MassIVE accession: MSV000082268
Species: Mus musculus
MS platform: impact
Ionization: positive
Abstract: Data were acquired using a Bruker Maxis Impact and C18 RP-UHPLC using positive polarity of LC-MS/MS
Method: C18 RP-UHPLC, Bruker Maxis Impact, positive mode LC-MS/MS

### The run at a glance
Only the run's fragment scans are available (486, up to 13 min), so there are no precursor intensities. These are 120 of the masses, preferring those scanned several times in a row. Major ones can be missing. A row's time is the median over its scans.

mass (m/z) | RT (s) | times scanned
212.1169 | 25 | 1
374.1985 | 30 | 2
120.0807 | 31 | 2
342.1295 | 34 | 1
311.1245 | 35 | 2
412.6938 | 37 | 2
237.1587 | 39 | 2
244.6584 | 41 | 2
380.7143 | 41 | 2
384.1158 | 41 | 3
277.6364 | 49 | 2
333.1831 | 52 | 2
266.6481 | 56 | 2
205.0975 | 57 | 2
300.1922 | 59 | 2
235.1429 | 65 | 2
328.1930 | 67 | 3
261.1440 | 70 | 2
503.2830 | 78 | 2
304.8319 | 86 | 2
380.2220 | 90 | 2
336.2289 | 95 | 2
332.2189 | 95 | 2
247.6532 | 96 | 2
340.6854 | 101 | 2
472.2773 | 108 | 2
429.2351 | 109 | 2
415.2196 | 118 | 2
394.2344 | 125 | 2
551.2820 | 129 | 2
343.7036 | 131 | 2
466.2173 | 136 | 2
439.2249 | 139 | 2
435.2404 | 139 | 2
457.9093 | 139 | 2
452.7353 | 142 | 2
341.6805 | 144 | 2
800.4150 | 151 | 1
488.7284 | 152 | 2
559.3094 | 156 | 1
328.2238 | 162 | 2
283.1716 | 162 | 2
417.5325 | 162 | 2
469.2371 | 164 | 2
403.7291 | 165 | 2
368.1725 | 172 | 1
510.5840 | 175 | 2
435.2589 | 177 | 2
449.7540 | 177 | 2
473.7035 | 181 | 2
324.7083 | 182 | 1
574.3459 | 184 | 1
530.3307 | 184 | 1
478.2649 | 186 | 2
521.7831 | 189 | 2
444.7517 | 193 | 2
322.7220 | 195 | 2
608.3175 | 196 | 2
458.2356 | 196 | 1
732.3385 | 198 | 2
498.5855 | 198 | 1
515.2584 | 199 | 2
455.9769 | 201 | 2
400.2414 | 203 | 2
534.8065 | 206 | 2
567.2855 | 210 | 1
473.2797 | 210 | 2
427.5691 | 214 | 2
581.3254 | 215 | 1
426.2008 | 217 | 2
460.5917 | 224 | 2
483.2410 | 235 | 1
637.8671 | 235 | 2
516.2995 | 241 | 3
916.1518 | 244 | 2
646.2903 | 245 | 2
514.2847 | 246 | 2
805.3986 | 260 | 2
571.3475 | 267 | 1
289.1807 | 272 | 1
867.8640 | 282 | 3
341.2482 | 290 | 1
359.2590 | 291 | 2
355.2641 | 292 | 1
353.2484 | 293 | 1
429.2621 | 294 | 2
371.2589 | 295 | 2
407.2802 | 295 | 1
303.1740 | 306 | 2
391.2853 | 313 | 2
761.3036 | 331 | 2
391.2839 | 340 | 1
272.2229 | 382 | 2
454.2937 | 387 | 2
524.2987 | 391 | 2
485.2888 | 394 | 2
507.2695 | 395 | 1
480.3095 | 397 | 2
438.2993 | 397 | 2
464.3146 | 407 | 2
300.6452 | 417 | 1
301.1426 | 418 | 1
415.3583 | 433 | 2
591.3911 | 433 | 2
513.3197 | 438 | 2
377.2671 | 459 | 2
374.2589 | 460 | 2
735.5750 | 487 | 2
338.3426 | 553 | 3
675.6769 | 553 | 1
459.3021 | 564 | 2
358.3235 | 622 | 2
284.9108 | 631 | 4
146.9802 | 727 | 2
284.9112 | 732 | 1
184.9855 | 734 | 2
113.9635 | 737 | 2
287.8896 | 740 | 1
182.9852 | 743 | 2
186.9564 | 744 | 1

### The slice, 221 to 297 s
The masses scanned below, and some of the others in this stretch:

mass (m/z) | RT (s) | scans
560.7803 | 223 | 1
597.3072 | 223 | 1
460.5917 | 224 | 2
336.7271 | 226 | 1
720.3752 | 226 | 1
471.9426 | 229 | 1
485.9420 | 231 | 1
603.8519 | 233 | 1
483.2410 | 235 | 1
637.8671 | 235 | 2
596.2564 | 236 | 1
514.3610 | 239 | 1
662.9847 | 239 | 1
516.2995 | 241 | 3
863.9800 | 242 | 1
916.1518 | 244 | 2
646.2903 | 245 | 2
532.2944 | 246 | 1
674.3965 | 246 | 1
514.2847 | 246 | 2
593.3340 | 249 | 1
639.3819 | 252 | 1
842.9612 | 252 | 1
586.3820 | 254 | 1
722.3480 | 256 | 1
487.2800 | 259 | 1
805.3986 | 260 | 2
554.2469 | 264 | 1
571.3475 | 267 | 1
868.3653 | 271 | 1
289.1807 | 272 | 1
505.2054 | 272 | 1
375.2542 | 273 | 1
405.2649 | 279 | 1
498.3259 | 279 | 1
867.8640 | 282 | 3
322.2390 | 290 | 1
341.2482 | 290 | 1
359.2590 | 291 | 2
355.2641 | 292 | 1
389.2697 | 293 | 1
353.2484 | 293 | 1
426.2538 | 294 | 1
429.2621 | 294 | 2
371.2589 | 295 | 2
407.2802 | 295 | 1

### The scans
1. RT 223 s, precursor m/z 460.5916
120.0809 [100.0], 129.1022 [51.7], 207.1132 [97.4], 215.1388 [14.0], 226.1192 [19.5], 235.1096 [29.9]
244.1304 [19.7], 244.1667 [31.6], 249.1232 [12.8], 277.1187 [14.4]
No annotation.

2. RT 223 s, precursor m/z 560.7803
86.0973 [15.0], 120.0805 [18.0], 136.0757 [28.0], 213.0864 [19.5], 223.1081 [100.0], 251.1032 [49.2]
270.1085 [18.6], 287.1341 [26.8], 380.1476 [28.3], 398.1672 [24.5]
Low-mass fragments fit 136.0757 C8H10NO+. Possible markers: 136.0757 (tyrosine immonium).

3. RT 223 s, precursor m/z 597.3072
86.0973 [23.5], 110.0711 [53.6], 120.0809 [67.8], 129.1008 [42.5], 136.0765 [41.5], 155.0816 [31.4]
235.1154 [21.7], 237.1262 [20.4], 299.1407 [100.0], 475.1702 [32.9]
Low-mass fragments fit 155.0816 C7H11N2O2+, 110.0711 C5H8N3+. Possible markers: 110.0711 (histidine immonium).

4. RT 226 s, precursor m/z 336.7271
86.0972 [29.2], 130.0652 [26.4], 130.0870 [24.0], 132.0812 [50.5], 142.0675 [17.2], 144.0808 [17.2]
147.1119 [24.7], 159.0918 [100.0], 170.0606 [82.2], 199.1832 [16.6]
Low-mass fragments fit 132.0812 C9H10N+, 130.0652 C9H8N+. Possible markers: 130.0652 (indole methylene).

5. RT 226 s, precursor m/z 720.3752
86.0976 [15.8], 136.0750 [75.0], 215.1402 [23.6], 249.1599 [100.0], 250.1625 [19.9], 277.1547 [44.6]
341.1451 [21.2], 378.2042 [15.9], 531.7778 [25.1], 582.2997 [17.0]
Unassigned.

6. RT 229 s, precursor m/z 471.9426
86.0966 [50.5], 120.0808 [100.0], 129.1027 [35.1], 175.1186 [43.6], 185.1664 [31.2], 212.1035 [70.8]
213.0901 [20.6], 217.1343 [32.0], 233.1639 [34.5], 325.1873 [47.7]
Low-mass fragments fit 86.0966 C5H12N+. Possible markers: 86.0966 (leucine or isoleucine immonium).

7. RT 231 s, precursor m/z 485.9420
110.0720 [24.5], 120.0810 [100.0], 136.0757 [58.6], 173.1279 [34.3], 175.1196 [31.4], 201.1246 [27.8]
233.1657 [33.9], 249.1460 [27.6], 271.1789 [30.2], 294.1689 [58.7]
Low-mass fragments fit 136.0757 C8H10NO+. Possible markers: 136.0757 (tyrosine immonium).

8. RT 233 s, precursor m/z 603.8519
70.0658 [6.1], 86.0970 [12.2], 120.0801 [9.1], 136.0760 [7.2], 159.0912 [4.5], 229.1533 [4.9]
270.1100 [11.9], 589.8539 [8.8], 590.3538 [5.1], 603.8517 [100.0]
Low-mass fragments fit 159.0912 C10H11N2+, 136.0760 C8H10NO+, 86.0970 C5H12N+. Possible markers: 159.0912 (tryptophan immonium), 136.0760 (tyrosine immonium), 86.0970 (leucine or isoleucine immonium).

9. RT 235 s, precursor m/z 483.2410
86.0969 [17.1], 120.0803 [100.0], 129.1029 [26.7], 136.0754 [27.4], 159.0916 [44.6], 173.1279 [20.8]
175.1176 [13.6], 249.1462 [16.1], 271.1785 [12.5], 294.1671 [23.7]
Low-mass fragments fit 159.0916 C10H11N2+, 136.0754 C8H10NO+, 86.0969 C5H12N+. Possible markers: 159.0916 (tryptophan immonium), 136.0754 (tyrosine immonium), 86.0969 (leucine or isoleucine immonium).

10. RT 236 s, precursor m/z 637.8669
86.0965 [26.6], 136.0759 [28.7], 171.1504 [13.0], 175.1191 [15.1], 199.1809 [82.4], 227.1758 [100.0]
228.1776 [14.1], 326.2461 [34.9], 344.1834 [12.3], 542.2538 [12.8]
Low-mass fragments fit 136.0759 C8H10NO+, 86.0965 C5H12N+. Possible markers: 136.0759 (tyrosine immonium), 86.0965 (leucine or isoleucine immonium).

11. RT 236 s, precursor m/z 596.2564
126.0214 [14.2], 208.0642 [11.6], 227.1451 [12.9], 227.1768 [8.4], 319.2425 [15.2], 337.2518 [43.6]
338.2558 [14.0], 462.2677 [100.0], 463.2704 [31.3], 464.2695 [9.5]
The ion is C26H46NO10S2+.

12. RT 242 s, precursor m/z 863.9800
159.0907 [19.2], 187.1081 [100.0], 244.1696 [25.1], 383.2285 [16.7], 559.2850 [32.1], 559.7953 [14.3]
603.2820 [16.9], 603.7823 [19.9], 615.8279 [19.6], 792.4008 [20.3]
No confident match or formula.

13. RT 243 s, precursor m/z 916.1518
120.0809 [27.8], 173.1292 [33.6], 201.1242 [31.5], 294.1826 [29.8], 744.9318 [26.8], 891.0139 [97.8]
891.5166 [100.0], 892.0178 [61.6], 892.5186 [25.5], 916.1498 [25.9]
Unknown.

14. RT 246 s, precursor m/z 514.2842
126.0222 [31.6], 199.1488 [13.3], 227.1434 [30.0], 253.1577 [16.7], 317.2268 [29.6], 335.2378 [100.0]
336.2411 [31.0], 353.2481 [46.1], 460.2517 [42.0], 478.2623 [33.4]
Likely 7-oxo-taurodeoxycholate, CC(CCC(=O)NCCS(=O)(=O)O)C1CCC2C3C(=O)CC4CC(O)CCC4(C)C3CC(O)C12C (C26H43NO7S, [M+H]+). Class: Steroids and steroid derivatives.
Annotated peaks:
  126.0222 C2H8NO3S+
  199.1488 C15H19+
  227.1434 C16H19O+
  317.2268 C24H29+
  335.2378 C24H31O+
  353.2481 C24H33O2+
  460.2517 C26H38NO4S+ (loss of 3 H2O)
  478.2623 C26H40NO5S+ (loss of 2 H2O)
Ranked candidates for C26H43NO7S [M+H]+:
  7-oxo-taurodeoxycholate, CC(CCC(=O)NCCS(=O)(=O)O)C1CCC2C3C(=O)CC4CC(O)CCC4(C)C3CC(O)C12C (0.70)
  none of these (0.30)

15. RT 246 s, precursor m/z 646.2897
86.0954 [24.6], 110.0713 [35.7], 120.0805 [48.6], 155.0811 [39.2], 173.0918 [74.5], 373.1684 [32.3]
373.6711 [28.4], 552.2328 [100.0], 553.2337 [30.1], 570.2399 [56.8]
Low-mass fragments fit 173.0918 C7H13N2O3+, 155.0811 C7H11N2O2+, 110.0713 C5H8N3+. Possible markers: 110.0713 (histidine immonium).

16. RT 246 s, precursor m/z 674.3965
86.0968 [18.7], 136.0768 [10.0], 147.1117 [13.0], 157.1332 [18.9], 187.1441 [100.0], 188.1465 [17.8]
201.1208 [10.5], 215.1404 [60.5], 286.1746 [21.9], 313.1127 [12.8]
Low-mass fragments fit 157.1332 C8H17N2O+, 86.0968 C5H12N+. Possible markers: 86.0968 (leucine or isoleucine immonium).

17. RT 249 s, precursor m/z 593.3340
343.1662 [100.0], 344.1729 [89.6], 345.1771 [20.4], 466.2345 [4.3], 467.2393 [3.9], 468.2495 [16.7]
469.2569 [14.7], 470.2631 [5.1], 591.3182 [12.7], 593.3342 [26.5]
Likely formula C33H44N4O6 ([M+H]+, ion C33H45N4O6+). Class: Tetrapyrroles and derivatives.
Annotated peaks:
  343.1662 C19H23N2O4+
  344.1729 C19H24N2O4+•
  466.2345 C26H32N3O5+
  468.2495 C26H34N3O5+
  593.3342 C33H45N4O6+ precursor
Ranked candidates for C33H44N4O6 [M+H]+:
  CCC1=C(C)C(=O)NC1CC1=NC(=Cc2[nH]c(CC3NC(=O)C(CC)C3C)c(C)c2CCC(=O)O)C(CCC(=O)O)=C1C (in silico) (0.12)
  CCC=C(C)C(Cc1[nH]c(C=C2N=C(CC3NC(=O)C(C)=C3CC)C(C)=C2CCC(=O)O)c(CCC(=O)O)c1C)NC=O (0.04)
  none of these (0.84)

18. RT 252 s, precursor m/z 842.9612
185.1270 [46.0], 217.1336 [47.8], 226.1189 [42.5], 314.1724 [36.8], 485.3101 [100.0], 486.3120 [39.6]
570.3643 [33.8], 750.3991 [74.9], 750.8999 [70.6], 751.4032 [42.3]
Not annotated.

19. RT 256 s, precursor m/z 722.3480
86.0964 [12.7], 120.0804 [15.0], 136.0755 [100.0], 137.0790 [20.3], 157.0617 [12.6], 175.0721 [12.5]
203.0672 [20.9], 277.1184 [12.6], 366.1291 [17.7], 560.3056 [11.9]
Low-mass fragments fit 136.0755 C8H10NO+, 86.0964 C5H12N+. Possible markers: 136.0755 (tyrosine immonium). Tentative formulas, best first: C33H53N3NaO13+, score 0.12.

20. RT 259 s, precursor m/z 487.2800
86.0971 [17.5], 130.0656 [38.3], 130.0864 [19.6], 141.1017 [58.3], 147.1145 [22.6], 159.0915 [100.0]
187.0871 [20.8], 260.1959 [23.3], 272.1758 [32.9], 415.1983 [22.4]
Low-mass fragments fit 159.0915 C10H11N2+, 130.0864 C6H12NO2+, 130.0656 C9H8N+. Possible markers: 159.0915 (tryptophan immonium), 130.0656 (indole methylene).

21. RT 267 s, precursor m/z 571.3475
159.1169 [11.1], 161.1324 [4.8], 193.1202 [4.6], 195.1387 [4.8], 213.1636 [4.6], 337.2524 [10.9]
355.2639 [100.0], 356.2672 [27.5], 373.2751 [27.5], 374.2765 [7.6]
Likely formula C30H50O10 ([M+H]+, ion C30H51O10+). Much of the strong signal is not assigned to this ion.

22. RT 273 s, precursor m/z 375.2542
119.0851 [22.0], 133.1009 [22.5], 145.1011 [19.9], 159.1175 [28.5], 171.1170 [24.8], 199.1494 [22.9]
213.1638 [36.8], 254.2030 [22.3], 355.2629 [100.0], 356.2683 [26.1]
The ion is C23H35O4+. Class: Steroids and steroid derivatives.
Annotated peaks:
  119.0851 C9H11+
  133.1009 C10H13+
  145.1011 C11H13+
  159.1175 C12H15+
  171.1170 C13H15+
  213.1638 C16H21+
  254.2030 C19H26+•
Ranked candidates:
  CC(CC(=O)O)C1C(O)CC2C3C(O)CC4CC(O)CCC4(C)C3CC(O)C21C as [M+H-2H2O]+ (in silico) (0.08)
  CC(CC(=O)O)C1CCC2C3C(O)CC4CC(=O)CCC4(C)C3CC(O)C12C as [M+H-H2O]+ (0.07)
  CC(CC(=O)O)C1CCC2C3C(O)CC4CC(O)CC(O)C4(C)C3CC(O)C12C as [M+H-2H2O]+ (in silico) (0.06)
  none of these (0.79)

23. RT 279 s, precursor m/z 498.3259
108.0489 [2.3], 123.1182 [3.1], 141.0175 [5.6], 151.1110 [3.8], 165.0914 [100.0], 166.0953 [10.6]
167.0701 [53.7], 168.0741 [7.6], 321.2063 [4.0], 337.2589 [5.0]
The ion is C27H48NO5S+. Class: Steroids and steroid derivatives. This scan alone may not settle the call.
Annotated peaks:
  141.0175 C6H5O4+
  165.0914 C10H13O2+
  167.0701 C9H11O3+

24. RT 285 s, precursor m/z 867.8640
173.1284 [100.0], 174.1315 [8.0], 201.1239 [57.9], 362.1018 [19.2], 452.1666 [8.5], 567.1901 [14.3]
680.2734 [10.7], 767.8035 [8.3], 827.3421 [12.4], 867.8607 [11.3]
Low-mass fragments fit 173.1284 C8H17N2O2+.

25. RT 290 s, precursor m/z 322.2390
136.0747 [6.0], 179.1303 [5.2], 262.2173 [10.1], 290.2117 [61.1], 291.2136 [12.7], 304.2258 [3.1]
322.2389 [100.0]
[M+H]+ of C19H31NO3; a weak lead is methyl 12-(5-hydroxy-6-methyl-2-pyridinyl)dodecanoate, COC(=O)CCCCCCCCCCCc1ccc(O)c(C)n1 or something close to it.
Annotated peaks:
  262.2173 C17H28NO+ (loss of C2H4O2)
  290.2117 C18H28NO2+ (loss of CH4O)
  322.2389 C19H32NO3+ precursor
Ranked candidates for C19H31NO3 [M+H]+:
  methyl 12-(5-hydroxy-6-methyl-2-pyridinyl)dodecanoate, COC(=O)CCCCCCCCCCCc1ccc(O)c(C)n1 (0.27)
  none of these (0.73)

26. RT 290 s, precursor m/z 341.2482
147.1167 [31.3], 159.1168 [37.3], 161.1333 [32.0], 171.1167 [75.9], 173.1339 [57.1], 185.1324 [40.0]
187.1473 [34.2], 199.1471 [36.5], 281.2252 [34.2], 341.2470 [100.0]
Likely formula C23H36O4 ([M+H-2H2O]+, ion C23H33O2+). Class: Steroids and steroid derivatives.
Annotated peaks:
  147.1167 C11H15+
  159.1168 C12H15+
  161.1333 C12H17+
  171.1167 C13H15+
  185.1324 C14H17+
  187.1473 C14H19+
  341.2470 C23H33O2+ precursor
Ranked candidates for C23H36O4 [M+H-2H2O]+:
  CC(CC(=O)O)C1CCC2C3C=CC4CC(O)CCC4(C)C3CC(O)C12C (0.08)
  CC(CC(=O)O)C1C=CC2C3C(O)CC4CC(O)CCC4(C)C3CCC12C (in silico) (0.03)
  none of these (0.89)

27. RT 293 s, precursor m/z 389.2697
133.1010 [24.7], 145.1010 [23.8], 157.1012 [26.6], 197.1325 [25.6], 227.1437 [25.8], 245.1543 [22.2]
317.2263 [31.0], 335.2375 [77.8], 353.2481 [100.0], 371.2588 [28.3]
Likely 7-Ketodeoxycholic acid, CC(CCC(=O)O)C1CCC2C3C(=O)CC4CC(O)CCC4(C)C3CC(O)C12C (C24H38O5, [M+H-H2O]+). Class: Steroids and steroid derivatives.
Annotated peaks:
  133.1010 C10H13+
  145.1010 C11H13+
  157.1012 C12H13+
  197.1325 C15H17+
  227.1437 C16H19O+
  245.1543 C16H21O2+
  317.2263 C24H29+
  335.2375 C24H31O+ (loss of 3 H2O)
  353.2481 C24H33O2+ (loss of 2 H2O)
  371.2588 C24H35O3+ (loss of H2O)
Ranked candidates:
  7-Ketodeoxycholic acid, CC(CCC(=O)O)C1CCC2C3C(=O)CC4CC(O)CCC4(C)C3CC(O)C12C as [M+H-H2O]+ (0.74)
  9(11),(5beta)-Cholenic acid-3alpha-ol-12-one, CC(CCC(=O)O)C1CCC2C3CCC4CC(O)CCC4(C)C3=CC(=O)C12C as [M+H]+ (0.04)
  none of these (0.22)

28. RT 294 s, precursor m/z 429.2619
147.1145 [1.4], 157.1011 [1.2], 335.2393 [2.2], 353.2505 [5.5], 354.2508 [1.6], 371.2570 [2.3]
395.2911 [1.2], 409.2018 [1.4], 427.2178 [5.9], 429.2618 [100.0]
Ion formula probably C24H38NaO5+. This scan alone may not settle the call.

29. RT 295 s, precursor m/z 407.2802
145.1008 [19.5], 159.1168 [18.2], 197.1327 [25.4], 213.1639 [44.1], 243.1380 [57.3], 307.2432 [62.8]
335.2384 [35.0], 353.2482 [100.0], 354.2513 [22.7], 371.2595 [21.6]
Elutes with scan 27, and together they fit one molecule, C24H38O5, as [M+H-H2O]+ there and [M+H]+ here. From this scan alone: C24H38O5, seen as [M+H]+. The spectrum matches 3-alpha-7-beta-12-keto, CC(CCC(=O)O)C1CCC2C3C(O)CC4CC(O)CCC4(C)C3CC(=O)C12C (MSI level 2). Regioisomers cannot be ruled out by MS2.
Annotated peaks:
  145.1008 C11H13+
  159.1168 C12H15+
  197.1327 C15H17+
  213.1639 C16H21+
  307.2432 C23H31+
  353.2482 C24H33O2+ (loss of 3 H2O)
  371.2595 C24H35O3+ (loss of 2 H2O)

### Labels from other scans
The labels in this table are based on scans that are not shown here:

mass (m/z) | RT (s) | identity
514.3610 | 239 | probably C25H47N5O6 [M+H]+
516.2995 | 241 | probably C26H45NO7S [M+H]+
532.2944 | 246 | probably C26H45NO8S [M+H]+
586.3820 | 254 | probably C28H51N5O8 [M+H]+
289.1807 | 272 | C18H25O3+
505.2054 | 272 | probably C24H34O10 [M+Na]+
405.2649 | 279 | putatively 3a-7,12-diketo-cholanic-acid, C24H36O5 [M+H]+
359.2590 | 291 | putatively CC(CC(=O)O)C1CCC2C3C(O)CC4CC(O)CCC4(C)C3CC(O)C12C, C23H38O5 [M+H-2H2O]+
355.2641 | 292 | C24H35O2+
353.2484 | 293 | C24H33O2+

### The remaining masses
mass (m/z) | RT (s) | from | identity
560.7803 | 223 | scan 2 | no label
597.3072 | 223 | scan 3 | no label
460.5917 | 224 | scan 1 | no label
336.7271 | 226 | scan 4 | no label
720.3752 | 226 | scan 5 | no label
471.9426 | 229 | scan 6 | no label
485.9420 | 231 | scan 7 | no label
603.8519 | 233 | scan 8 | no label
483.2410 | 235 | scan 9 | no label
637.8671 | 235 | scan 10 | no label
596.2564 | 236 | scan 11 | probably C26H46NO10S2+
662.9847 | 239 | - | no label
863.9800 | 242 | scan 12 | no label
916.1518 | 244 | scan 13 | no label
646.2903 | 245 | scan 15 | no label
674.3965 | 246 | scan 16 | no label
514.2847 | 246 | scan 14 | likely 7-oxo-taurodeoxycholate, C26H43NO7S [M+H]+
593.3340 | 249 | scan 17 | probably C33H44N4O6 [M+H]+
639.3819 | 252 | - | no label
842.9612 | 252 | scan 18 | no label
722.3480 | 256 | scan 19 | no label
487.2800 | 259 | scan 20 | no label
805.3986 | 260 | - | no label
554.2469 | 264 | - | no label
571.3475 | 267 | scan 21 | probably C30H50O10 [M+H]+ (the spectrum may be mixed)
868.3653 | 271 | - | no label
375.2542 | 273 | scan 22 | C23H35O4+
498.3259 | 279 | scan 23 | probably C27H48NO5S+
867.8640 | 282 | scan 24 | no label
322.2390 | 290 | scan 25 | tentatively methyl 12-(5-hydroxy-6-methyl-2-pyridinyl)dodecanoate or an isomer, C19H31NO3 [M+H]+
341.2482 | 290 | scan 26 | probably C23H36O4 [M+H-2H2O]+
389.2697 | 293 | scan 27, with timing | likely 7-Ketodeoxycholic acid, C24H38O5 [M+H-H2O]+, though it may just be [M+H-H2O]+ of the molecule that gives 407.2802 (putatively 3-alpha-7-beta-12-keto)
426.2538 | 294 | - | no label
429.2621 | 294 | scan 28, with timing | probably [M+Na]+ of the molecule that gives 407.2802 (putatively 3-alpha-7-beta-12-keto)
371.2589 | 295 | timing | probably [M+H-2H2O]+ of the molecule that gives 407.2802 (putatively 3-alpha-7-beta-12-keto)
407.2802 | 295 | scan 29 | putatively 3-alpha-7-beta-12-keto, C24H38O5 [M+H]+

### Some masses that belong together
- At 295 s, 3 masses probably come from one molecule, putatively 3-alpha-7-beta-12-keto (C24H38O5): 407.2802 [M+H]+, 429.2621 [M+Na]+ and 371.2589 [M+H-2H2O]+.